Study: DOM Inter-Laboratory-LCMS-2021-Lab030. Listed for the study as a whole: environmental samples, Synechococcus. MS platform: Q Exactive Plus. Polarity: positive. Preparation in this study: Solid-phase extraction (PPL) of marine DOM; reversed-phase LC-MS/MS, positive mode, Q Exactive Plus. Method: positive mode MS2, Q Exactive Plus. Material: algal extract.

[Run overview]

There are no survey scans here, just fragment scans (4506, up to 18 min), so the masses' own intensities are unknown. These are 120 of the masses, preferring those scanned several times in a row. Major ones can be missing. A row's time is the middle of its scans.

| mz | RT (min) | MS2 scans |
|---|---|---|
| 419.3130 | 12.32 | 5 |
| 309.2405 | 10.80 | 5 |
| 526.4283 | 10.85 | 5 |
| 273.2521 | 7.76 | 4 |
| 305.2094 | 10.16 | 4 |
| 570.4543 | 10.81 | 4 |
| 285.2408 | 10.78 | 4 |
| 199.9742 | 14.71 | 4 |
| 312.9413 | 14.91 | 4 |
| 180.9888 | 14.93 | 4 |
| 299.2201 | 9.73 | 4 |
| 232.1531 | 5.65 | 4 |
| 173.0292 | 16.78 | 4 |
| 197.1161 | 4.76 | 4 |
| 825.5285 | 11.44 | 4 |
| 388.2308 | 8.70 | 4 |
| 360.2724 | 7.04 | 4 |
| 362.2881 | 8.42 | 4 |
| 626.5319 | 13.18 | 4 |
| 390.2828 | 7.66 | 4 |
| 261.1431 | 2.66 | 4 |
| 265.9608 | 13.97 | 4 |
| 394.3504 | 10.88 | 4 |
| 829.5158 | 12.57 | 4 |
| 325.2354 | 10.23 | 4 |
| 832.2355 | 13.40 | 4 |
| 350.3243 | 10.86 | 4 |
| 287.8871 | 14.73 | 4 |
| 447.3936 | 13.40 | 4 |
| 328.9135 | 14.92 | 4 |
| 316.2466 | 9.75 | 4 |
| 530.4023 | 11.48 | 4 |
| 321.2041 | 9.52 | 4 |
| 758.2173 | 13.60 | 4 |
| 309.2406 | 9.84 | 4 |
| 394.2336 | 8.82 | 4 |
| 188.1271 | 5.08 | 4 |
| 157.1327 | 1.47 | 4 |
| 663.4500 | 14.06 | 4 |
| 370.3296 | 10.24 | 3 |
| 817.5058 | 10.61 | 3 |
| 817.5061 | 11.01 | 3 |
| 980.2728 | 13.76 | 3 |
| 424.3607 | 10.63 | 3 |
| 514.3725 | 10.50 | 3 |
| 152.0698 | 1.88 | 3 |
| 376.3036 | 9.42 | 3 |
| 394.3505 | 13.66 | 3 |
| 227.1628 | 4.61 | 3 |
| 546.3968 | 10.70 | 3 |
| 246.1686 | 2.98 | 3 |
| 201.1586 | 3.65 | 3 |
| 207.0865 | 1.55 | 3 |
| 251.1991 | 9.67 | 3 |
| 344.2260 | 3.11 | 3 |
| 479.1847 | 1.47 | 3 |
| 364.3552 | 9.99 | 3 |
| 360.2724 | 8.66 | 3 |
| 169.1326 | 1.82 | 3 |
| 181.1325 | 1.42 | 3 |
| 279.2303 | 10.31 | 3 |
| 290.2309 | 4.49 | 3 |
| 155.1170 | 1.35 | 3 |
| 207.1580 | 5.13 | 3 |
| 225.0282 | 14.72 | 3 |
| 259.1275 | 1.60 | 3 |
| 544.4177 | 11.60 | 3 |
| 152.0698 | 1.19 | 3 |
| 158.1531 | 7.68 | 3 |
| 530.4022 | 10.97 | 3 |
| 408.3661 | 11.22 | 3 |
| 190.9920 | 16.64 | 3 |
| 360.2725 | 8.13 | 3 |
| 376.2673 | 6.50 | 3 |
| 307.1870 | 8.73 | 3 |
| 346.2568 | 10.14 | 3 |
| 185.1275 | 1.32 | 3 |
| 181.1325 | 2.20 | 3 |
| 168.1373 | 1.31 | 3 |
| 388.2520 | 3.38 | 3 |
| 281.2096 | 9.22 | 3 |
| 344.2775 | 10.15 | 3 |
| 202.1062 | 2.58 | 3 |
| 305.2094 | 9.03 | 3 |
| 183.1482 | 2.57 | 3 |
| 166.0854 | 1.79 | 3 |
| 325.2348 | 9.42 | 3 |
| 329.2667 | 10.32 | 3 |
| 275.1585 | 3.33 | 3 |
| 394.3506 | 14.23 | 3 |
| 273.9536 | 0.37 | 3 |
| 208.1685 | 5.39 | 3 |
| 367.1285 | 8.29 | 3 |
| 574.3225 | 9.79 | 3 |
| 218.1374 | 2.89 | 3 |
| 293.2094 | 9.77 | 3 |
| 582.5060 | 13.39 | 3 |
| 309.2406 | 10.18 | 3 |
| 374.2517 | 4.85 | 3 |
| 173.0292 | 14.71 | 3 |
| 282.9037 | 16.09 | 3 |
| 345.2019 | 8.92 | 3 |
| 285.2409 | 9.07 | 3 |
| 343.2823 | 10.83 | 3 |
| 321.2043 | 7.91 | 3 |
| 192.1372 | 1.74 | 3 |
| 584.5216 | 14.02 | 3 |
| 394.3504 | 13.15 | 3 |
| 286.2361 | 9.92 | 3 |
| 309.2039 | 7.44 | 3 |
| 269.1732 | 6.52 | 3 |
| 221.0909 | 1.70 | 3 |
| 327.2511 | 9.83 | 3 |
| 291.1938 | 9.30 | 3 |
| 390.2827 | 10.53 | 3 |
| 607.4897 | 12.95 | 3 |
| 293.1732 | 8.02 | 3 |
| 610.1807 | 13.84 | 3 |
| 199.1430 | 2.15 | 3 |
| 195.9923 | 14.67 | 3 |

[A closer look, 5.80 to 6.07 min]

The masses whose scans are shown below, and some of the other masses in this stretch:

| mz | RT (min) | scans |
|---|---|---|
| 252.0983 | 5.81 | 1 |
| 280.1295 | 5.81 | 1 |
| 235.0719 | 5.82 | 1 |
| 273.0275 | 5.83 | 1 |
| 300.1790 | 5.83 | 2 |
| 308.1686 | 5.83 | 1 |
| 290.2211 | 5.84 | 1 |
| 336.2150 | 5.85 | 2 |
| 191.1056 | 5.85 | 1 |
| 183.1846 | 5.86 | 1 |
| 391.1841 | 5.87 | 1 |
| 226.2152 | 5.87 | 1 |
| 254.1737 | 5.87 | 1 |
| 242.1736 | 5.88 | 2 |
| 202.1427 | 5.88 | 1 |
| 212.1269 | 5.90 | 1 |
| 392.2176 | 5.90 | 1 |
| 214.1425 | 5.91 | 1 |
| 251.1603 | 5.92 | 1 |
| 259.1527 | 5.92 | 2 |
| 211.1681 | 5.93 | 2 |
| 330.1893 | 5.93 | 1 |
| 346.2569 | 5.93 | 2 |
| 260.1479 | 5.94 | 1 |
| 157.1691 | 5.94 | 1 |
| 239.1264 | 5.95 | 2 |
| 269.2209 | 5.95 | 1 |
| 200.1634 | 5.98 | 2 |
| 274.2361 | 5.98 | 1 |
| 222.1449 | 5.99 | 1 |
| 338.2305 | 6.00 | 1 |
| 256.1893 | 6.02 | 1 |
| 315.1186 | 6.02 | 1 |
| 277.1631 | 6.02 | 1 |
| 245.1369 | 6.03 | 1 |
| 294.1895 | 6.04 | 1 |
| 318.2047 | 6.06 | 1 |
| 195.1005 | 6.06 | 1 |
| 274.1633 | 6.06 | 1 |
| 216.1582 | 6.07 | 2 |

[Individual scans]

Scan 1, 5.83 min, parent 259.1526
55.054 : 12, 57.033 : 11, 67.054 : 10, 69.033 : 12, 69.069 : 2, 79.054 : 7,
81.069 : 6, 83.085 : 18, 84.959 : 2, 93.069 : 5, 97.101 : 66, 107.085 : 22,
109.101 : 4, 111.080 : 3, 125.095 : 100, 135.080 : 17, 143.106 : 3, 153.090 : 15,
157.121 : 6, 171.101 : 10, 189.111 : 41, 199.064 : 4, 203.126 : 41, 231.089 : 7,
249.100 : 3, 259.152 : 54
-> Level 3: related to the [M+H]+ ion of Diethyl 2-methyl-3-oxosuccinate, CCOC(=O)C(=O)C(C)C(=O)OCC, with +C4H8 (+56.0626 Da). 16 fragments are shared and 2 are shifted. Ion C13H23O5+, neutral C13H22O5. The scaffold is a hypothesis.
Assigned peaks: 259.152 C13H23O5+ precursor; 203.126 C10H19O4+; 157.121 C9H17O2+; 153.090 C9H13O2+; 135.080 C9H11O+; 125.095 C8H13O+; 107.085 C8H11+; 97.101 C7H13+; 93.069 C7H9+; 83.085 C6H11+; 81.069 C6H9+; 79.054 C6H7+; 69.069 C5H9+; 69.033 C4H5O+; 67.054 C5H7+; 57.033 C3H5O+; 55.054 C4H7+

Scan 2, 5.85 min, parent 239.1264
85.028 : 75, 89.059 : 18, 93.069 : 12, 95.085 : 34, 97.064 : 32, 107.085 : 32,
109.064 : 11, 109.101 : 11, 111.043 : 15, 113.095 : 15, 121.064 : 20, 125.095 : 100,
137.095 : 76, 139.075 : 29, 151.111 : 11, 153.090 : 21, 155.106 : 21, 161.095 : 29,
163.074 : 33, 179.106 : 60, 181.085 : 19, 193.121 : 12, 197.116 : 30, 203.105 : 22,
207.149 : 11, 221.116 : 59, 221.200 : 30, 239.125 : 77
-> Likely formula C13H18O4 ([M+H]+, ion C13H19O4+). Confidence 0.95.
Assigned peaks: 239.125 C13H19O4+ precursor; 221.116 C13H17O3+; 203.105 C13H15O2+; 197.116 C11H17O3+; 193.121 C12H17O2+; 181.085 C10H13O3+; 179.106 C11H15O2+; 163.074 C10H11O2+; 161.095 C11H13O+; 155.106 C9H15O2+; 153.090 C9H13O2+; 151.111 C10H15O+; 139.075 C8H11O2+; 137.095 C9H13O+; 125.095 C8H13O+; 121.064 C8H9O+; 113.095 C7H13O+; 111.043 C6H7O2+; 109.101 C8H13+; 109.064 C7H9O+; 107.085 C8H11+; 97.064 C6H9O+; 95.085 C7H11+; 93.069 C7H9+; 89.059 C4H9O2+; 85.028 C4H5O2+

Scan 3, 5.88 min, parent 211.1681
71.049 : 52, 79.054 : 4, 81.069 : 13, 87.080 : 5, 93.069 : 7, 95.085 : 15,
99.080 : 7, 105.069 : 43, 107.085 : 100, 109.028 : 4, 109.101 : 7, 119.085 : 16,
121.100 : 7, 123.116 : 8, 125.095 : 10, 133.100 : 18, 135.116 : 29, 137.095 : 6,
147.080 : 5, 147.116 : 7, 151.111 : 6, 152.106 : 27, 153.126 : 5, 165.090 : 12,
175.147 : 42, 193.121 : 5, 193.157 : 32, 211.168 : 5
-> Likely formula C13H22O2 ([M+H]+, ion C13H23O2+). Confidence 0.90.
Assigned peaks: 211.168 C13H23O2+ precursor; 193.157 C13H21O+; 175.147 C13H19+; 153.126 C10H17O+; 151.111 C10H15O+; 147.116 C11H15+; 137.095 C9H13O+; 135.116 C10H15+; 133.100 C10H13+; 125.095 C8H13O+; 123.116 C9H15+; 121.100 C9H13+; 109.101 C8H13+; 107.085 C8H11+; 105.069 C8H9+; 99.080 C6H11O+; 95.085 C7H11+; 93.069 C7H9+; 87.080 C5H11O+; 81.069 C6H9+; 79.054 C6H7+; 71.049 C4H7O+
Structure candidates for C13H22O2 [M+H]+, most likely first: 0.09 CC(=O)CCC=C(C)CCC(=O)C(C)C (in silico); 0.07 C=C1CCC(O)C(C)(C)C1CCC(C)=O; 0.04 4-(4-hydroxy-2,6,6-trimethylcyclohexen-1-yl)butan-2-one, CC(=O)CCC1=C(C)CC(O)CC1(C)C; 0.80 not listed

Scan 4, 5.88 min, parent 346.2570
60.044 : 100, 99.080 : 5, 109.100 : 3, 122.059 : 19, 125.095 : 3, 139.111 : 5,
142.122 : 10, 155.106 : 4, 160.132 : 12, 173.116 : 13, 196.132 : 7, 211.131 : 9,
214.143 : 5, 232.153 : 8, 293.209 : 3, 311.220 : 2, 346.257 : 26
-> Tentative formulas, best first: C18H36NO5+, score 0.71. Assuming C18H36NO5+: peaks explained: 232.153 C11H22NO4+, 214.143 C11H20NO3+, 173.116 C9H17O3+, 160.132 C8H18NO2+, 142.122 C8H16NO+, 139.111 C9H15O+, 122.059 C7H8NO+, 99.080 C6H11O+, 60.044 C2H6NO+. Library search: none.

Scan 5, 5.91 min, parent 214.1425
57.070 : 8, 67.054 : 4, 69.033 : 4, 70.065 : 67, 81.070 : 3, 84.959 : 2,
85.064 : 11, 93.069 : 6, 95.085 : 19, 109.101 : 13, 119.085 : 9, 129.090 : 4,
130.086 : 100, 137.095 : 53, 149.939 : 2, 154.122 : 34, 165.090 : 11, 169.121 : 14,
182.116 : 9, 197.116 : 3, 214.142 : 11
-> Ion formula C11H20NO3+; adduct and structure open. Confidence 1.00.
Assigned peaks: 214.142 C11H20NO3+ precursor; 182.116 C10H16NO2+; 169.121 C10H17O2+; 165.090 C10H13O2+; 154.122 C9H16NO+; 137.095 C9H13O+; 130.086 C6H12NO2+; 119.085 C9H11+; 109.101 C8H13+; 95.085 C7H11+; 93.069 C7H9+; 85.064 C5H9O+; 70.065 C4H8N+; 69.033 C4H5O+; 57.070 C4H9+

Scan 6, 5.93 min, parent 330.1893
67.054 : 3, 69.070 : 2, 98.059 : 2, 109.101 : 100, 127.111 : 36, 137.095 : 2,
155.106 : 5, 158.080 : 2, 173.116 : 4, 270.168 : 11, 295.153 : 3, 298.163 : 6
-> Ion formula C16H28NO6+; adduct and structure open. Confidence 1.00.
Assigned peaks: 298.163 C15H24NO5+; 270.168 C14H24NO4+; 173.116 C9H17O3+; 155.106 C9H15O2+; 127.111 C8H15O+; 109.101 C8H13+

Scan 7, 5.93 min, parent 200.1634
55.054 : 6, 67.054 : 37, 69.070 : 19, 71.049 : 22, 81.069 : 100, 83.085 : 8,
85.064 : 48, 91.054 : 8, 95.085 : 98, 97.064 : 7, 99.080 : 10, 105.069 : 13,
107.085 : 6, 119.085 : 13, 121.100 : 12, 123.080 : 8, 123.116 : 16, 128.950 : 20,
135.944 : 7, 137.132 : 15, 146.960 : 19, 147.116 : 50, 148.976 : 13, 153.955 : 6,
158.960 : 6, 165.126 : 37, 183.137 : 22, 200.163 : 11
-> Ion formula C11H22NO2+; adduct and structure open. Possibly formed in the source. Confidence 0.96.
Assigned peaks: 200.163 C11H22NO2+ precursor; 183.137 C11H19O2+; 165.126 C11H17O+; 147.116 C11H15+; 137.132 C10H17+; 123.116 C9H15+; 123.080 C8H11O+; 121.100 C9H13+; 119.085 C9H11+; 107.085 C8H11+; 105.069 C8H9+; 99.080 C6H11O+; 97.064 C6H9O+; 95.085 C7H11+; 91.054 C7H7+; 85.064 C5H9O+; 83.085 C6H11+; 81.069 C6H9+; 71.049 C4H7O+; 69.070 C5H9+; 67.054 C5H7+; 55.054 C4H7+

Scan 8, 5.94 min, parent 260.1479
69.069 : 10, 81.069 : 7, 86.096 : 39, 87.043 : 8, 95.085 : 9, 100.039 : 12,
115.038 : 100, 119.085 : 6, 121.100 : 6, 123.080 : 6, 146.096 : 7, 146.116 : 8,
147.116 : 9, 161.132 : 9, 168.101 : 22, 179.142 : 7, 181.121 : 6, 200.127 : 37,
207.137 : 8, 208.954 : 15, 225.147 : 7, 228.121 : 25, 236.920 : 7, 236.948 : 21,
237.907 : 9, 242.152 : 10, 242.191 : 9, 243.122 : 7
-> Likely formula C12H21NO5 ([M+H]+, ion C12H22NO5+). Confidence 0.92.
Assigned peaks: 243.122 C12H19O5+; 228.121 C11H18NO4+; 200.127 C10H18NO3+; 181.121 C11H17O2+; 168.101 C9H14NO2+; 147.116 C11H15+; 146.116 C7H16NO2+; 146.096 C10H12N+; 123.080 C8H11O+; 121.100 C9H13+; 119.085 C9H11+; 115.038 C5H7O3+; 100.039 C4H6NO2+; 95.085 C7H11+; 87.043 C4H7O2+; 86.096 C5H12N+; 81.069 C6H9+; 69.069 C5H9+
Structure candidates for C12H21NO5 [M+H]+, most likely first: 0.45 CCC(C)C(NC(=O)CCC(=O)OC)C(=O)OC; 0.55 not listed

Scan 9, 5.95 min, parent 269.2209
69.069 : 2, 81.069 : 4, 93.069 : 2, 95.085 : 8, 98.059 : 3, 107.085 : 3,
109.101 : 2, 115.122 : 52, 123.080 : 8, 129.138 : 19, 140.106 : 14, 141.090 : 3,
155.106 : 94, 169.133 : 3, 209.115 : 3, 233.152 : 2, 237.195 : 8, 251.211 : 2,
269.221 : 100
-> Tentative composition C15H29N2O2+. Confidence 0.79.
Assigned peaks: 269.221 C15H29N2O2+ precursor; 237.195 C14H25N2O+; 155.106 C9H15O2+; 140.106 C8H14NO+; 129.138 C7H17N2+; 123.080 C8H11O+; 115.122 C6H15N2+; 95.085 C7H11+; 81.069 C6H9+

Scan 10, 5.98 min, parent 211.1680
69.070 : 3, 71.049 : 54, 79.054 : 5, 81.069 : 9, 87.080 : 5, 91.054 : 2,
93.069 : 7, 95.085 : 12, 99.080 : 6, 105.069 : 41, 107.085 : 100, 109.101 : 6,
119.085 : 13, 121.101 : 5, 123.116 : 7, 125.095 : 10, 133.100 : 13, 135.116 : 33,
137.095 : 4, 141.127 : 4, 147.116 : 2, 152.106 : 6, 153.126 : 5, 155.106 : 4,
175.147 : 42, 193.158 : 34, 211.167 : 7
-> Ion formula C13H23O2+; adduct and structure open. Confidence 1.00.
Assigned peaks: 211.167 C13H23O2+ precursor; 193.158 C13H21O+; 175.147 C13H19+; 153.126 C10H17O+; 137.095 C9H13O+; 135.116 C10H15+; 133.100 C10H13+; 125.095 C8H13O+; 123.116 C9H15+; 121.101 C9H13+; 109.101 C8H13+; 107.085 C8H11+; 105.069 C8H9+; 99.080 C6H11O+; 95.085 C7H11+; 93.069 C7H9+; 87.080 C5H11O+; 81.069 C6H9+; 79.054 C6H7+; 71.049 C4H7O+

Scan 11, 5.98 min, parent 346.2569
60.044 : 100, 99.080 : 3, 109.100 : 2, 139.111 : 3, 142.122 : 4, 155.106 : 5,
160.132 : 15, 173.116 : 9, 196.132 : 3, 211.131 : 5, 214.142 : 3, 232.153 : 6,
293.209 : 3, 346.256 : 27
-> Level 4: C18H36NO5+.
Assigned peaks: 346.256 C18H36NO5+ precursor; 232.153 C11H22NO4+; 173.116 C9H17O3+; 160.132 C8H18NO2+; 155.106 C9H15O2+; 60.044 C2H6NO+

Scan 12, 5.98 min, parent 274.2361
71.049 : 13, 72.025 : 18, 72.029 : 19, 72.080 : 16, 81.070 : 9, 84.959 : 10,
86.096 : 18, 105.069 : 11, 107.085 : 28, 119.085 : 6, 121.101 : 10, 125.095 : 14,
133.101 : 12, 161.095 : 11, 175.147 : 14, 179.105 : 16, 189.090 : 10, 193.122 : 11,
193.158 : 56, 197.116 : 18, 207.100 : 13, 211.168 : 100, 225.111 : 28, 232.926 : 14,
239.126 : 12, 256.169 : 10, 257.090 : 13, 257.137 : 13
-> Tentative composition C15H32NO3+. Confidence 0.82.
Assigned peaks: 211.168 C13H23O2+; 193.158 C13H21O+; 175.147 C13H19+; 133.101 C10H13+; 125.095 C8H13O+; 121.101 C9H13+; 119.085 C9H11+; 107.085 C8H11+; 105.069 C8H9+; 81.070 C6H9+; 71.049 C4H7O+

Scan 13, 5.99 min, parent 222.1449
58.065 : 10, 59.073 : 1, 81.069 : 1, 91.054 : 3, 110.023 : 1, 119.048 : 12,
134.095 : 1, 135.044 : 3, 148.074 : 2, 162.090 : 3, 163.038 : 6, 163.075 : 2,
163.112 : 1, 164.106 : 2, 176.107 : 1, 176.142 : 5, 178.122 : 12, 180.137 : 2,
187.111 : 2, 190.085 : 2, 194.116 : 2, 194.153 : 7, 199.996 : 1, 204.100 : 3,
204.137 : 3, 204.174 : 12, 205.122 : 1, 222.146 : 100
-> Ion formula C11H21NNaO2+; adduct and structure open. Another ion of the same compound would help confirm this.

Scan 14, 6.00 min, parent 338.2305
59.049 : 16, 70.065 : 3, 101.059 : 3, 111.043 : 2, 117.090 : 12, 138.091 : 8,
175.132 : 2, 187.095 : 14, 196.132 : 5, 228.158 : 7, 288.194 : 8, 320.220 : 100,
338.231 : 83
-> Likely formula C19H31NO4 ([M+H]+, ion C19H32NO4+). Confidence 0.75.
Assigned peaks: 338.231 C19H32NO4+ precursor; 320.220 C19H30NO3+; 288.194 C18H26NO2+; 228.158 C12H22NO3+; 196.132 C11H18NO2+; 187.095 C9H15O4+; 138.091 C8H12NO+; 117.090 C6H13O2+; 59.049 C3H7O+

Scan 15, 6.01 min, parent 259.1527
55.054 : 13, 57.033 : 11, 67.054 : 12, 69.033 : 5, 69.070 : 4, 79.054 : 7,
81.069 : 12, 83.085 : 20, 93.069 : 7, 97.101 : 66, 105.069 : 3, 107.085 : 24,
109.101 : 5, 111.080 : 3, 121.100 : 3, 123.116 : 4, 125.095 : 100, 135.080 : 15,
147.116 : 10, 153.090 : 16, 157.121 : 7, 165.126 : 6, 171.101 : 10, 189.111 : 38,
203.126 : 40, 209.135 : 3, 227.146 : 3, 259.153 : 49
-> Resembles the [M+H]+ spectrum of Diethyl 2-methyl-3-oxosuccinate (CCOC(=O)C(=O)C(C)C(=O)OCC, m/z 203.0914); the precursor differs by +C4H8. (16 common, 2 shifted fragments) So [M+H]+ of C13H22O5. The link is tentative.
Assigned peaks: 259.153 C13H23O5+ precursor; 203.126 C10H19O4+; 157.121 C9H17O2+; 153.090 C9H13O2+; 135.080 C9H11O+; 125.095 C8H13O+; 123.116 C9H15+; 107.085 C8H11+; 97.101 C7H13+; 93.069 C7H9+; 83.085 C6H11+; 81.069 C6H9+; 79.054 C6H7+; 69.070 C5H9+; 69.033 C4H5O+; 67.054 C5H7+; 57.033 C3H5O+; 55.054 C4H7+

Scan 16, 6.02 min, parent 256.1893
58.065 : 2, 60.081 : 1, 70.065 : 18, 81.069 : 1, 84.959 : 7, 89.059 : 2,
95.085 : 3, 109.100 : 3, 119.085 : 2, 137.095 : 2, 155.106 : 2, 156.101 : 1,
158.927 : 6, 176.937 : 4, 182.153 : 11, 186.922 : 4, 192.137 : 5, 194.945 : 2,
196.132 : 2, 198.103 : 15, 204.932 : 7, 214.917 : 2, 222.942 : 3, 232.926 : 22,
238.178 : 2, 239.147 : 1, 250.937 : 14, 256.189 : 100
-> Tentative composition C14H26NO3+. This spectrum alone may not be enough to confirm it.

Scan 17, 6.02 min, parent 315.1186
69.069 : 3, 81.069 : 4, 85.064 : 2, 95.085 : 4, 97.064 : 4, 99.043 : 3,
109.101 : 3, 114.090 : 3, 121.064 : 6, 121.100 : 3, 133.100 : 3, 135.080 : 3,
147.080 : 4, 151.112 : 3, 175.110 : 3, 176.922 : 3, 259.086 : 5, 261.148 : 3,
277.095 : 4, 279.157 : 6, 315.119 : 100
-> Likely formula C13H24O6 ([M+K]+, ion C13H24KO6+). Another ion of the same compound would help confirm this. Confidence 0.92.
Assigned peaks: 315.119 C13H24KO6+ precursor; 175.110 C12H15O+; 147.080 C10H11O+; 135.080 C9H11O+; 133.100 C10H13+; 121.100 C9H13+; 121.064 C8H9O+; 109.101 C8H13+; 99.043 C5H7O2+; 97.064 C6H9O+; 95.085 C7H11+; 85.064 C5H9O+; 81.069 C6H9+; 69.069 C5H9+

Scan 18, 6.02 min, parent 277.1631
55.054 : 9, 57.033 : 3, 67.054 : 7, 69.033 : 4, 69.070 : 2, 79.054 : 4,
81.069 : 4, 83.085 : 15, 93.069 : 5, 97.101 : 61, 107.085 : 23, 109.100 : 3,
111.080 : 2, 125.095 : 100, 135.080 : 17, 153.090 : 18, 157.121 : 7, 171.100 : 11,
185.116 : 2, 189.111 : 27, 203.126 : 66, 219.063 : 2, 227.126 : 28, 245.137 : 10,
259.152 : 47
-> Appears at about the same time as scan 17, and together they fit one molecule, C13H24O6, as [M+K]+ there and [M+H]+ here. So this ion is probably C13H25O6+.
Assigned peaks: 259.152 C13H23O5+; 245.137 C12H21O5+; 227.126 C12H19O4+; 203.126 C10H19O4+; 189.111 C9H17O4+; 185.116 C10H17O3+; 171.100 C9H15O3+; 157.121 C9H17O2+; 135.080 C9H11O+; 125.095 C8H13O+; 111.080 C7H11O+; 109.100 C8H13+; 107.085 C8H11+; 97.101 C7H13+; 93.069 C7H9+; 83.085 C6H11+; 81.069 C6H9+; 79.054 C6H7+; 69.070 C5H9+; 69.033 C4H5O+; 67.054 C5H7+; 57.033 C3H5O+; 55.054 C4H7+

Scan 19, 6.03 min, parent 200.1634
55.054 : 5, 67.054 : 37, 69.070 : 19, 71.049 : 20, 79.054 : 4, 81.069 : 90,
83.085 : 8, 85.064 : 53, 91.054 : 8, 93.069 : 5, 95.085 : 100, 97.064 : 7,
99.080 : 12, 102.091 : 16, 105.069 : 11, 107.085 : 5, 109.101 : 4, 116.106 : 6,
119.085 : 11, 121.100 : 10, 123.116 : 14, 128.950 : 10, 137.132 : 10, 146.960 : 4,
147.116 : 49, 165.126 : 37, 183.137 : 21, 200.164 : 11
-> Ion formula C11H22NO2+; adduct and structure open. Confidence 0.96.
Assigned peaks: 200.164 C11H22NO2+ precursor; 183.137 C11H19O2+; 165.126 C11H17O+; 147.116 C11H15+; 137.132 C10H17+; 123.116 C9H15+; 121.100 C9H13+; 119.085 C9H11+; 116.106 C6H14NO+; 107.085 C8H11+; 105.069 C8H9+; 102.091 C5H12NO+; 99.080 C6H11O+; 97.064 C6H9O+; 95.085 C7H11+; 93.069 C7H9+; 91.054 C7H7+; 85.064 C5H9O+; 83.085 C6H11+; 81.069 C6H9+; 79.054 C6H7+; 71.049 C4H7O+; 69.070 C5H9+; 67.054 C5H7+; 55.054 C4H7+

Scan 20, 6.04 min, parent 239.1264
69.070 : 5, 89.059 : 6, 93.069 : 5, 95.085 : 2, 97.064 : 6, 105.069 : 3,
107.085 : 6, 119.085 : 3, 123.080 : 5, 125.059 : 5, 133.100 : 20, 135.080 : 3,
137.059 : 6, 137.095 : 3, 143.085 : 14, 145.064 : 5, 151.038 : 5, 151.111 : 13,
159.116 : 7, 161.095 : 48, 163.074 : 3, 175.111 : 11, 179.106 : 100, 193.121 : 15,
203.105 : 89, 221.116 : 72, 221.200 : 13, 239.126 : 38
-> Ion formula C13H19O4+; adduct and structure open. Confidence 1.00.
Assigned peaks: 239.126 C13H19O4+ precursor; 221.116 C13H17O3+; 203.105 C13H15O2+; 193.121 C12H17O2+; 179.106 C11H15O2+; 175.111 C12H15O+; 161.095 C11H13O+; 159.116 C12H15+; 151.111 C10H15O+; 151.038 C8H7O3+; 145.064 C10H9O+; 143.085 C11H11+; 137.059 C8H9O2+; 133.100 C10H13+; 125.059 C7H9O2+; 123.080 C8H11O+; 107.085 C8H11+; 97.064 C6H9O+; 93.069 C7H9+; 89.059 C4H9O2+; 69.070 C5H9+

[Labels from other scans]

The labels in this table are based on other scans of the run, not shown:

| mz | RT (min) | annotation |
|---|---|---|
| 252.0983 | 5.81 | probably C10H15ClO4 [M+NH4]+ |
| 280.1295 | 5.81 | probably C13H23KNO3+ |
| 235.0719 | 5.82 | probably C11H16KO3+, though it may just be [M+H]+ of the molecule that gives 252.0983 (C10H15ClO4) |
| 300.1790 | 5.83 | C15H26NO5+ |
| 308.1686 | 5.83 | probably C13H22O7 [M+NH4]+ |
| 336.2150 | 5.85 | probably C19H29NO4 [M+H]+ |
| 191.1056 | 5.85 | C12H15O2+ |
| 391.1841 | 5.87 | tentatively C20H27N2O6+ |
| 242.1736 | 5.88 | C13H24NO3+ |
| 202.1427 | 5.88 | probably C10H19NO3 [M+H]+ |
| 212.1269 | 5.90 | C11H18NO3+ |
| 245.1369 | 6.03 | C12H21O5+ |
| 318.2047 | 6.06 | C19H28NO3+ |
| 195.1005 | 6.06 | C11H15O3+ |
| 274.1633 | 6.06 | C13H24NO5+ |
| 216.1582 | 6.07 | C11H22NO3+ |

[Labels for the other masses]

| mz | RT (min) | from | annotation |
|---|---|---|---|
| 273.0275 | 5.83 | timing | probably [M+K]+ of the molecule that gives 252.0983 (C10H15ClO4) |
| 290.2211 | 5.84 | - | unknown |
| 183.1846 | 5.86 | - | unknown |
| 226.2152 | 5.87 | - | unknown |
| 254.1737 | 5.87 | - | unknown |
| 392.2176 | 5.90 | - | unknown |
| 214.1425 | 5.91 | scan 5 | C11H20NO3+ |
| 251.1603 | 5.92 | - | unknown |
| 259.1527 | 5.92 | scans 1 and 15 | probably C13H22O5 [M+H]+ |
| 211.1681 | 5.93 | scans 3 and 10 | probably C13H22O2 [M+H]+ |
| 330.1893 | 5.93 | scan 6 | C16H28NO6+ |
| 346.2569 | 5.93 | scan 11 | C18H36NO5+ |
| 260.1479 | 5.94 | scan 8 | probably C12H21NO5 [M+H]+ |
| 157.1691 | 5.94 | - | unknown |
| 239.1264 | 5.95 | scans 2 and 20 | probably C13H18O4 [M+H]+ |
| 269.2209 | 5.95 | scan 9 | tentatively C15H29N2O2+ |
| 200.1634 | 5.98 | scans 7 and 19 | C11H22NO2+ |
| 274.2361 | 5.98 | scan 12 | tentatively C15H32NO3+ |
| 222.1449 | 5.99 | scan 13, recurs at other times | probably C11H21NNaO2+ (perhaps background, or a peak's tail) |
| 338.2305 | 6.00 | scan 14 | probably C19H31NO4 [M+H]+ |
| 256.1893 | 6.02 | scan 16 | tentatively C14H26NO3+ |
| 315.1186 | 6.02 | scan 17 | probably C13H24O6 [M+K]+ |
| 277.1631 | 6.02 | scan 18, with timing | probably [M+H]+ of the molecule that gives 315.1186 (C13H24O6) |
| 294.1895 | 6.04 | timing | probably [M+NH4]+ of the molecule that gives 315.1186 (C13H24O6) |

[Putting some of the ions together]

- At 5.81 min, 2 masses probably come from one molecule, C10H15ClO4: 252.0983 [M+NH4]+ and 273.0275 [M+K]+.
- At 6.02 min, 3 masses probably come from one molecule, C13H24O6: 315.1186 [M+K]+, 277.1631 [M+H]+ and 294.1895 [M+NH4]+.